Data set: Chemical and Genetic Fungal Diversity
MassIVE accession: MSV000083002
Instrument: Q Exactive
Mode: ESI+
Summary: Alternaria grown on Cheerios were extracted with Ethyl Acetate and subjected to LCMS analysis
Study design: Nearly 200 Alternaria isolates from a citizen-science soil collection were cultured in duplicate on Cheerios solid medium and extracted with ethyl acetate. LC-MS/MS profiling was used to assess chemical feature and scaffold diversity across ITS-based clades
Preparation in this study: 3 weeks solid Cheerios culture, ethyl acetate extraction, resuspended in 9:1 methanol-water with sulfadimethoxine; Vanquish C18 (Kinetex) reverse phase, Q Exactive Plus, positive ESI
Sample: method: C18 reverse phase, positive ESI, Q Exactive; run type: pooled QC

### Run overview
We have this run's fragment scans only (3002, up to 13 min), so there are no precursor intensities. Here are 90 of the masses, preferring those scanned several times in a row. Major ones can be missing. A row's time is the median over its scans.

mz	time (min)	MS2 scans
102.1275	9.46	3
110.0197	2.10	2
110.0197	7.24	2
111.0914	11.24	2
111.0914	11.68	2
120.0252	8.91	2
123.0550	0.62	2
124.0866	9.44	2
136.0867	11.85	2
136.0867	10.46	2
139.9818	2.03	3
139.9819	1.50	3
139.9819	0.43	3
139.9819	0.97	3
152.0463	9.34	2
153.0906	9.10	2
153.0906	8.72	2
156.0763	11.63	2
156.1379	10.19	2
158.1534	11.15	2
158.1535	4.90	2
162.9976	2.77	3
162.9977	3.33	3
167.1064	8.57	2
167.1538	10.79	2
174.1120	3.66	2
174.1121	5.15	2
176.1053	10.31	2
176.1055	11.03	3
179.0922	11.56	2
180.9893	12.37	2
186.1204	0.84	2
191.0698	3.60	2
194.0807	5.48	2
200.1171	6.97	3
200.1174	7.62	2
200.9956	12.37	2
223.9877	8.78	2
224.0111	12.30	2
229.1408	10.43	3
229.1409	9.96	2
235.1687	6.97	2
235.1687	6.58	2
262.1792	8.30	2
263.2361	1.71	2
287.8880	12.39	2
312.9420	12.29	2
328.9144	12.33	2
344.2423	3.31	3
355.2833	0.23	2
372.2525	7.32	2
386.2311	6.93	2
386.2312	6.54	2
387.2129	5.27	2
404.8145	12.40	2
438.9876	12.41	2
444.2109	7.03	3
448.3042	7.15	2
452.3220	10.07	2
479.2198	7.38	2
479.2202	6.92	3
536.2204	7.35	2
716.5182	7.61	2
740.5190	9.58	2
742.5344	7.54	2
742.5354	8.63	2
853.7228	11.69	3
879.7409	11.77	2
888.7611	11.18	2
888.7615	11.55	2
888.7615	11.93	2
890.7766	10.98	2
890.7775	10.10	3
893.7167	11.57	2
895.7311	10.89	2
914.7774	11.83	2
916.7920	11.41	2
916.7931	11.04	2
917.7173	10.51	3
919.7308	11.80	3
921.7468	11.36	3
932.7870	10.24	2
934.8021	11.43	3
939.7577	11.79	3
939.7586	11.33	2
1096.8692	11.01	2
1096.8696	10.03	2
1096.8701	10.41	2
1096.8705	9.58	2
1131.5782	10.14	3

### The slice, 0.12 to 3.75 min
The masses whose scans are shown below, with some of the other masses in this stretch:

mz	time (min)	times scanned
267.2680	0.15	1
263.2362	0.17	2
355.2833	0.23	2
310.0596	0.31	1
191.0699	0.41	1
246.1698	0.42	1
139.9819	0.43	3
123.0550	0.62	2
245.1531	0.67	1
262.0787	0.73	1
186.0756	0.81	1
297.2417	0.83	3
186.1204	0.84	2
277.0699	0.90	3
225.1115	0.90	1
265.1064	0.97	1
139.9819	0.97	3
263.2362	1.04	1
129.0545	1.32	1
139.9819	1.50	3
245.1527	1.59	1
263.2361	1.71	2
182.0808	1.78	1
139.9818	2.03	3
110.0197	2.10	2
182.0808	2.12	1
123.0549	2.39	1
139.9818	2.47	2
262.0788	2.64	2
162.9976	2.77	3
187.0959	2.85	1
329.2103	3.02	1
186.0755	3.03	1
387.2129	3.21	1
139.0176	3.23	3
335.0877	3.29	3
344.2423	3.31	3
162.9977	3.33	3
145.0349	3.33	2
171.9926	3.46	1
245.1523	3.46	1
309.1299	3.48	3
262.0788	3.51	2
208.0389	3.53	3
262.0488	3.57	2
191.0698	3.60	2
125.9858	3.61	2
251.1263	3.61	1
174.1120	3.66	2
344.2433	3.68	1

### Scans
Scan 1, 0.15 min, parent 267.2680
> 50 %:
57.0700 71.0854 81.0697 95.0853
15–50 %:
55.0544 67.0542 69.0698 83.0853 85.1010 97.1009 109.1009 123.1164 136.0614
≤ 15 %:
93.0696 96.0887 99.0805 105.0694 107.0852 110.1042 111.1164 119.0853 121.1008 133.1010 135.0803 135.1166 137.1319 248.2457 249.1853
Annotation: Ion C18H35O+, likely [M+H]+ of C18H34O; structure open.
Chance of each structure for C18H34O [M+H]+: octadec-1-yn-3-ol, C#CC(O)CCCCCCCCCCCCCCC: 0.05; octadec-1-en-5-one, C=CCCC(=O)CCCCCCCCCCCCC: 0.05; octadec-17-en-6-one, C=CCCCCCCCCCCC(=O)CCCCC: 0.04; none of these: 0.86
Assigned peaks: 55.0544 C4H7+; 57.0700 C4H9+; 67.0542 C5H7+; 69.0698 C5H9+; 71.0854 C5H11+; 81.0697 C6H9+; 83.0853 C6H11+; 85.1010 C6H13+; 93.0696 C7H9+; 95.0853 C7H11+; 97.1009 C7H13+; 99.0805 C6H11O+; 107.0852 C8H11+; 109.1009 C8H13+; 111.1164 C8H15+; 121.1008 C9H13+; 123.1164 C9H15+; 135.1166 C10H15+; 137.1319 C10H17+

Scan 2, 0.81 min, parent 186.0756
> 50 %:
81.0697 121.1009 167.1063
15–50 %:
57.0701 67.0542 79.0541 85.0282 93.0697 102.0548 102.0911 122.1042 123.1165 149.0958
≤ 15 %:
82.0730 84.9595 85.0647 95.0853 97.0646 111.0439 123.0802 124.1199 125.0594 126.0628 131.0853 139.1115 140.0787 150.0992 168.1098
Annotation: Ion formula C8H12NO4+; adduct and structure open.
Assigned peaks: 57.0701 C4H9+; 67.0542 C5H7+; 79.0541 C6H7+; 81.0697 C6H9+; 85.0282 C4H5O2+; 93.0697 C7H9+ (CH3NO4 lost); 95.0853 C7H11+ (CHNO4 lost); 97.0646 C6H9O+ (C2H3NO3 lost); 102.0548 C4H8NO2+ (C4H4O2 lost); 102.0911 C5H12NO+ (C3O3 lost); 111.0439 C6H7O2+ (C2H5NO2 lost); 125.0594 C7H9O2+ (CH3NO2 lost)

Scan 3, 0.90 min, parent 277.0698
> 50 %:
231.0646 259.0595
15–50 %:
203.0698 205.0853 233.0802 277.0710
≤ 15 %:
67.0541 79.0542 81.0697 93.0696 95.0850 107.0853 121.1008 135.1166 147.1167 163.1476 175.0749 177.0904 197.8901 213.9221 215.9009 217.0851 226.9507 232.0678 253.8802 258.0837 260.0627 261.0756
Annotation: Ion C14H13O6+, likely [M+H]+ of C14H12O6; structure open.
Assigned peaks: 67.0541 C5H7+; 79.0542 C6H7+; 81.0697 C6H9+; 93.0696 C7H9+; 175.0749 C11H11O2+; 177.0904 C11H13O2+ (C3O4 lost); 203.0698 C12H11O3+ (C2H2O3 lost); 205.0853 C12H13O3+ (C2O3 lost); 231.0646 C13H11O4+ (CH2O2 lost); 233.0802 C13H13O4+ (CO2 lost); 259.0595 C14H11O5+ (H2O lost); 277.0710 C14H13O6+ (precursor)

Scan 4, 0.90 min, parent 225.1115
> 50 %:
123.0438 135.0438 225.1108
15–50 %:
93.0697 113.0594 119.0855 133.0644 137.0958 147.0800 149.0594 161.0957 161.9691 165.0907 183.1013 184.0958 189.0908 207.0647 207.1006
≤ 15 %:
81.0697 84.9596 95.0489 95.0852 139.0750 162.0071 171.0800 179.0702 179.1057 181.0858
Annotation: Ion C12H17O4+, likely [M+H]+ of C12H16O4; structure open.
Assigned peaks: 81.0697 C6H9+; 93.0697 C7H9+; 95.0489 C6H7O+; 95.0852 C7H11+; 113.0594 C6H9O2+; 119.0855 C9H11+; 123.0438 C7H7O2+; 133.0644 C9H9O+ (C3H8O3 lost); 135.0438 C8H7O2+ (C4H10O2 lost); 137.0958 C9H13O+ (C3H4O3 lost); 139.0750 C8H11O2+ (C4H6O2 lost); 147.0800 C10H11O+ (C2H6O3 lost); 149.0594 C9H9O2+ (C3H8O2 lost); 161.0957 C11H13O+ (CH2O2 + H2O lost); 165.0907 C10H13O2+ (C2H4O2 lost); 171.0800 C12H11O+ (3 H2O lost); 179.0702 C10H11O3+ (C2H6O lost); 179.1057 C11H15O2+ (CH2O2 lost); 181.0858 C10H13O3+ (C2H4O lost); 183.1013 C10H15O3+ (C2H2O lost); 189.0908 C12H13O2+ (2 H2O lost); 207.1006 C12H15O3+ (H2O lost); 225.1108 C12H17O4+ (precursor)

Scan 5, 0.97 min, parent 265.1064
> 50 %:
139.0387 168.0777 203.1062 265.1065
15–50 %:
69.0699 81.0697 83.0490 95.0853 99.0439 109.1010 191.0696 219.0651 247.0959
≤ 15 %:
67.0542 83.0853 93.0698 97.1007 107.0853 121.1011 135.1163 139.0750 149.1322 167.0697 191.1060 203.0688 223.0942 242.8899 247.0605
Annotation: Ion formula C14H17O5+; adduct and structure open.
Assigned peaks: 67.0542 C5H7+; 69.0699 C5H9+; 81.0697 C6H9+; 83.0490 C5H7O+; 83.0853 C6H11+; 93.0698 C7H9+; 95.0853 C7H11+; 97.1007 C7H13+; 99.0439 C5H7O2+; 107.0853 C8H11+; 109.1010 C8H13+; 121.1011 C9H13+; 135.1163 C10H15+; 139.0387 C7H7O3+; 139.0750 C8H11O2+; 149.1322 C11H17+; 167.0697 C9H11O3+ (C5H6O2 lost); 168.0777 C9H12O3+•; 191.0696 C11H11O3+ (C3H6O2 lost); 191.1060 C12H15O2+ (C2H2O3 lost); 203.0688 C12H11O3+ (C2H6O2 lost); 203.1062 C13H15O2+ (CH2O3 lost); 219.0651 C12H11O4+ (C2H6O lost); 247.0959 C14H15O4+ (H2O lost); 265.1065 C14H17O5+ (precursor)

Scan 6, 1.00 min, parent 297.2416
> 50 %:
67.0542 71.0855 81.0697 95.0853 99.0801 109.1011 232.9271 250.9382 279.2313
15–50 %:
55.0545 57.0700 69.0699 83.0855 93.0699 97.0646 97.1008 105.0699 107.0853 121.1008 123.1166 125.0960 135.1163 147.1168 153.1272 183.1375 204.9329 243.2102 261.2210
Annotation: Ion formula C18H33O3+; adduct and structure open.
Assigned peaks: 55.0545 C4H7+; 57.0700 C4H9+; 67.0542 C5H7+; 69.0699 C5H9+; 71.0855 C5H11+; 81.0697 C6H9+; 83.0855 C6H11+; 93.0699 C7H9+; 95.0853 C7H11+; 97.0646 C6H9O+; 97.1008 C7H13+; 99.0801 C6H11O+; 105.0699 C8H9+; 107.0853 C8H11+; 109.1011 C8H13+; 121.1008 C9H13+; 123.1166 C9H15+; 125.0960 C8H13O+; 135.1163 C10H15+; 147.1168 C11H15+; 153.1272 C10H17O+; 183.1375 C11H19O2+; 243.2102 C18H27+ (3 H2O lost); 261.2210 C18H29O+ (2 H2O lost); 279.2313 C18H31O2+ (H2O lost)

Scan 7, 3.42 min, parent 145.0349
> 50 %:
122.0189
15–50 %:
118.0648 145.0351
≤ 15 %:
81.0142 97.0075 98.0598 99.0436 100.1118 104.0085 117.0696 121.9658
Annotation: Not annotated.

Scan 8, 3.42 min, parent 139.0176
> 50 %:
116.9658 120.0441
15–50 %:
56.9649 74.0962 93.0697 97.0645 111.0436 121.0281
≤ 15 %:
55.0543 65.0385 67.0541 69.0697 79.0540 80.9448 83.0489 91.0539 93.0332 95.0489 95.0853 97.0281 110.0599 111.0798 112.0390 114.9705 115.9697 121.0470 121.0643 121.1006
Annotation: No annotation.

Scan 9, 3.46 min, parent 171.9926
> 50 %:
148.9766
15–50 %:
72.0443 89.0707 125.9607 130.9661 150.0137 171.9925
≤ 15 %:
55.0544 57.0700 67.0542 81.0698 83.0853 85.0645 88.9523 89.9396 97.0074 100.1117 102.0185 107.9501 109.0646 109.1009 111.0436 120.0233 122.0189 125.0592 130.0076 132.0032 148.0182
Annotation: Reads as inorganic or metal-containing ion.

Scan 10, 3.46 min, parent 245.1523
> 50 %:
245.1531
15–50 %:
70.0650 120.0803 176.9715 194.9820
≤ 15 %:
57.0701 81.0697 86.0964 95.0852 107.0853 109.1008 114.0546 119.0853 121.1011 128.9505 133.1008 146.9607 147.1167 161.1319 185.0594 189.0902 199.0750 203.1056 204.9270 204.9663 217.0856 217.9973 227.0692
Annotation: Precursor loses C3H6 to 203.1056, C4H8 to 189.0902. Fragments with one fitting formula: 161.1319 C12H17+, 147.1167 C11H15+, 133.1008 C10H13+, 121.1011 C9H13+, 119.0853 C9H11+, 109.1008 C8H13+, 107.0853 C8H11+, 95.0852 C7H11+, 86.0964 C5H12N+, 81.0697 C6H9+, 70.0650 C4H8N+, 57.0701 C4H9+.

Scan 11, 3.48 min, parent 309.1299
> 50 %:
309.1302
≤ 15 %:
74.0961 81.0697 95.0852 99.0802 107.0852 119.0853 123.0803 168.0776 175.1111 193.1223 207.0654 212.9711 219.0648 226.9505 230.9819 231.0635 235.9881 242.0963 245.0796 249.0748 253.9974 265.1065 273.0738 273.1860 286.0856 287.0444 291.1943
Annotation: Best ion formula, uncertain: C14H22NaO6+. This ion alone may not settle the call.

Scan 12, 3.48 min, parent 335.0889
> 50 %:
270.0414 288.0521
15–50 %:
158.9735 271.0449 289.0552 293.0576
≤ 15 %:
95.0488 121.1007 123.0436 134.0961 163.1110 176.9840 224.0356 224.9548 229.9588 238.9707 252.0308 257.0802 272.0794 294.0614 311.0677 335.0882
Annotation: Probably not a sample metabolite as such: calcium adduct ion, CaC11H21NO8+.

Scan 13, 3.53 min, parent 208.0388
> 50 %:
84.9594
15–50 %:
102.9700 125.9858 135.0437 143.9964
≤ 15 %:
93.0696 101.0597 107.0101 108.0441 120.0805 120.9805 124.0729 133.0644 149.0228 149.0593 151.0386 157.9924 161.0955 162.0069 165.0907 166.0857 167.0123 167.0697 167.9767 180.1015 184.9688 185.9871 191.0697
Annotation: Probably not a sample metabolite as such: calcium adduct ion, CaC7H10N3O2+.

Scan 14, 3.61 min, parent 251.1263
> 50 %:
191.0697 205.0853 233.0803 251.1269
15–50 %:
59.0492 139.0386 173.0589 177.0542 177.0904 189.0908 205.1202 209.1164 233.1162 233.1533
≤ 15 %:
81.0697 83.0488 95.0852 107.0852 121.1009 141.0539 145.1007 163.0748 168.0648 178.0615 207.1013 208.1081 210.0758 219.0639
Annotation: Ion C14H19O4+, likely [M+H]+ of C14H18O4; structure open.
Assigned peaks: 59.0492 C3H7O+; 81.0697 C6H9+; 83.0488 C5H7O+; 95.0852 C7H11+; 107.0852 C8H11+; 121.1009 C9H13+; 139.0386 C7H7O3+; 141.0539 C7H9O3+; 145.1007 C11H13+; 163.0748 C10H11O2+ (C4H8O2 lost); 173.0589 C11H9O2+; 177.0542 C10H9O3+ (C4H10O lost); 177.0904 C11H13O2+ (C3H6O2 lost); 178.0615 C10H10O3+•; 189.0908 C12H13O2+ (C2H6O2 lost); 191.0697 C11H11O3+ (C3H8O lost); 205.0853 C12H13O3+ (C2H6O lost); 207.1013 C12H15O3+ (C2H4O lost); 208.1081 C12H16O3+•; 209.1164 C12H17O3+ (C2H2O lost); 233.1162 C14H17O3+ (H2O lost); 251.1269 C14H19O4+ (precursor)

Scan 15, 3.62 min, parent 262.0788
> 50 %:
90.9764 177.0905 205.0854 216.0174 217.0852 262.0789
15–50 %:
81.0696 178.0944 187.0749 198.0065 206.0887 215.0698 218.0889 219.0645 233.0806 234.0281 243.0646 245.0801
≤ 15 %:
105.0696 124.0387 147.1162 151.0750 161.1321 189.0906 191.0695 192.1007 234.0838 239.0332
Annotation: Best ion formula, uncertain: C14H13O5+. What was isolated is the M+1 isotope of that ion.

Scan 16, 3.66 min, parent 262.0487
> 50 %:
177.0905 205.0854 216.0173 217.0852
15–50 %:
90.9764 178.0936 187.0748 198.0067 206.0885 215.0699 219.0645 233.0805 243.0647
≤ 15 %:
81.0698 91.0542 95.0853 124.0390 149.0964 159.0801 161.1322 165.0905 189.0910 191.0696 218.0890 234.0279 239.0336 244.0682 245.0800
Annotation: Probably not a sample metabolite as such: calcium adduct ion, CaC7H15N4O2Cl+.

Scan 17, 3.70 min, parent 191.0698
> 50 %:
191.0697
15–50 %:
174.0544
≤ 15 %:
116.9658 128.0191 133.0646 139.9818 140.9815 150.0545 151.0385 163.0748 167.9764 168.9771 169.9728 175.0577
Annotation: Ion formula C11H11O3+; adduct and structure open. This scan alone may not settle the call.

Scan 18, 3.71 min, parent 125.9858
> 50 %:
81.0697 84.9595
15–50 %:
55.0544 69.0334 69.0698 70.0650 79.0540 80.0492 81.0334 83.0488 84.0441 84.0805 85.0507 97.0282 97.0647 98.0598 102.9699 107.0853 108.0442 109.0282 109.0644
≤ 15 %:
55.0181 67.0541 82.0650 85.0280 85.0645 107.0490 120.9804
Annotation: No annotation.

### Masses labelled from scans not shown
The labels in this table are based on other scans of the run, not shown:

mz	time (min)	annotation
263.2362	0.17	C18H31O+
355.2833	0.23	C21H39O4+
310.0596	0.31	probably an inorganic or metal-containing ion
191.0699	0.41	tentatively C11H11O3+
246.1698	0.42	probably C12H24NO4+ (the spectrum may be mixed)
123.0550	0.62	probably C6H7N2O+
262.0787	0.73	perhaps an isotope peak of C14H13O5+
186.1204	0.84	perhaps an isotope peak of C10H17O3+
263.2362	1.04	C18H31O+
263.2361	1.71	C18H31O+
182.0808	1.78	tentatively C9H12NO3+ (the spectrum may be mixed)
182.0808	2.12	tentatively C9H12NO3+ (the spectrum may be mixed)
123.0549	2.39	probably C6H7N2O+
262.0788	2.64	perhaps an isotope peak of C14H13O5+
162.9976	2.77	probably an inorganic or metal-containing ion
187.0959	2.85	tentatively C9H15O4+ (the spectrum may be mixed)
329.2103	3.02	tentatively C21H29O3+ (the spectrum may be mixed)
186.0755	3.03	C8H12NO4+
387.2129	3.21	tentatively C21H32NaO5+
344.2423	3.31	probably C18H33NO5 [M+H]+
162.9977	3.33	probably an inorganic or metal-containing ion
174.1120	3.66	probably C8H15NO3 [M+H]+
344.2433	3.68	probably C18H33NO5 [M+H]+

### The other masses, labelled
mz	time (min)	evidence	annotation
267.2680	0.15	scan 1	probably C18H34O [M+H]+
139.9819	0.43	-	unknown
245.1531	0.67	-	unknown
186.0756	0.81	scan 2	C8H12NO4+
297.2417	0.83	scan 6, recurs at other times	C18H33O3+ (perhaps background, or a peak's tail)
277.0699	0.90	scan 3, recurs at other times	probably C14H12O6 [M+H]+ (perhaps background, or a peak's tail)
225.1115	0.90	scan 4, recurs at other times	probably C12H16O4 [M+H]+ (perhaps background, or a peak's tail)
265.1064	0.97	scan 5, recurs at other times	C14H17O5+ (perhaps background, or a peak's tail)
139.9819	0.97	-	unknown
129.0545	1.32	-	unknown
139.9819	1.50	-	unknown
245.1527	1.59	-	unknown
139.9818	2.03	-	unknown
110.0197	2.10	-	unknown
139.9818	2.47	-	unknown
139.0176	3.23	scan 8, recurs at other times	unknown (perhaps background, or a peak's tail)
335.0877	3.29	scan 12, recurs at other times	probably a calcium adduct ion (perhaps background, or a peak's tail)
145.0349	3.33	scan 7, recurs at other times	unknown (perhaps background, or a peak's tail)
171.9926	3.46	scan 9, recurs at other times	probably an inorganic or metal-containing ion (perhaps background, or a peak's tail)
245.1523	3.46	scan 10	unknown
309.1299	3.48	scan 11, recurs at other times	tentatively C14H22NaO6+ (perhaps background, or a peak's tail)
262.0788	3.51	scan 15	perhaps an isotope peak of C14H13O5+
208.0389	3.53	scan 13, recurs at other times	probably a calcium adduct ion (perhaps background, or a peak's tail)
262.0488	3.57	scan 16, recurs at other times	probably a calcium adduct ion (perhaps background, or a peak's tail)
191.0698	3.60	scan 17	probably C11H11O3+
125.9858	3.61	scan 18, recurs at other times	unknown (perhaps background, or a peak's tail)
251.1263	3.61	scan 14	probably C14H18O4 [M+H]+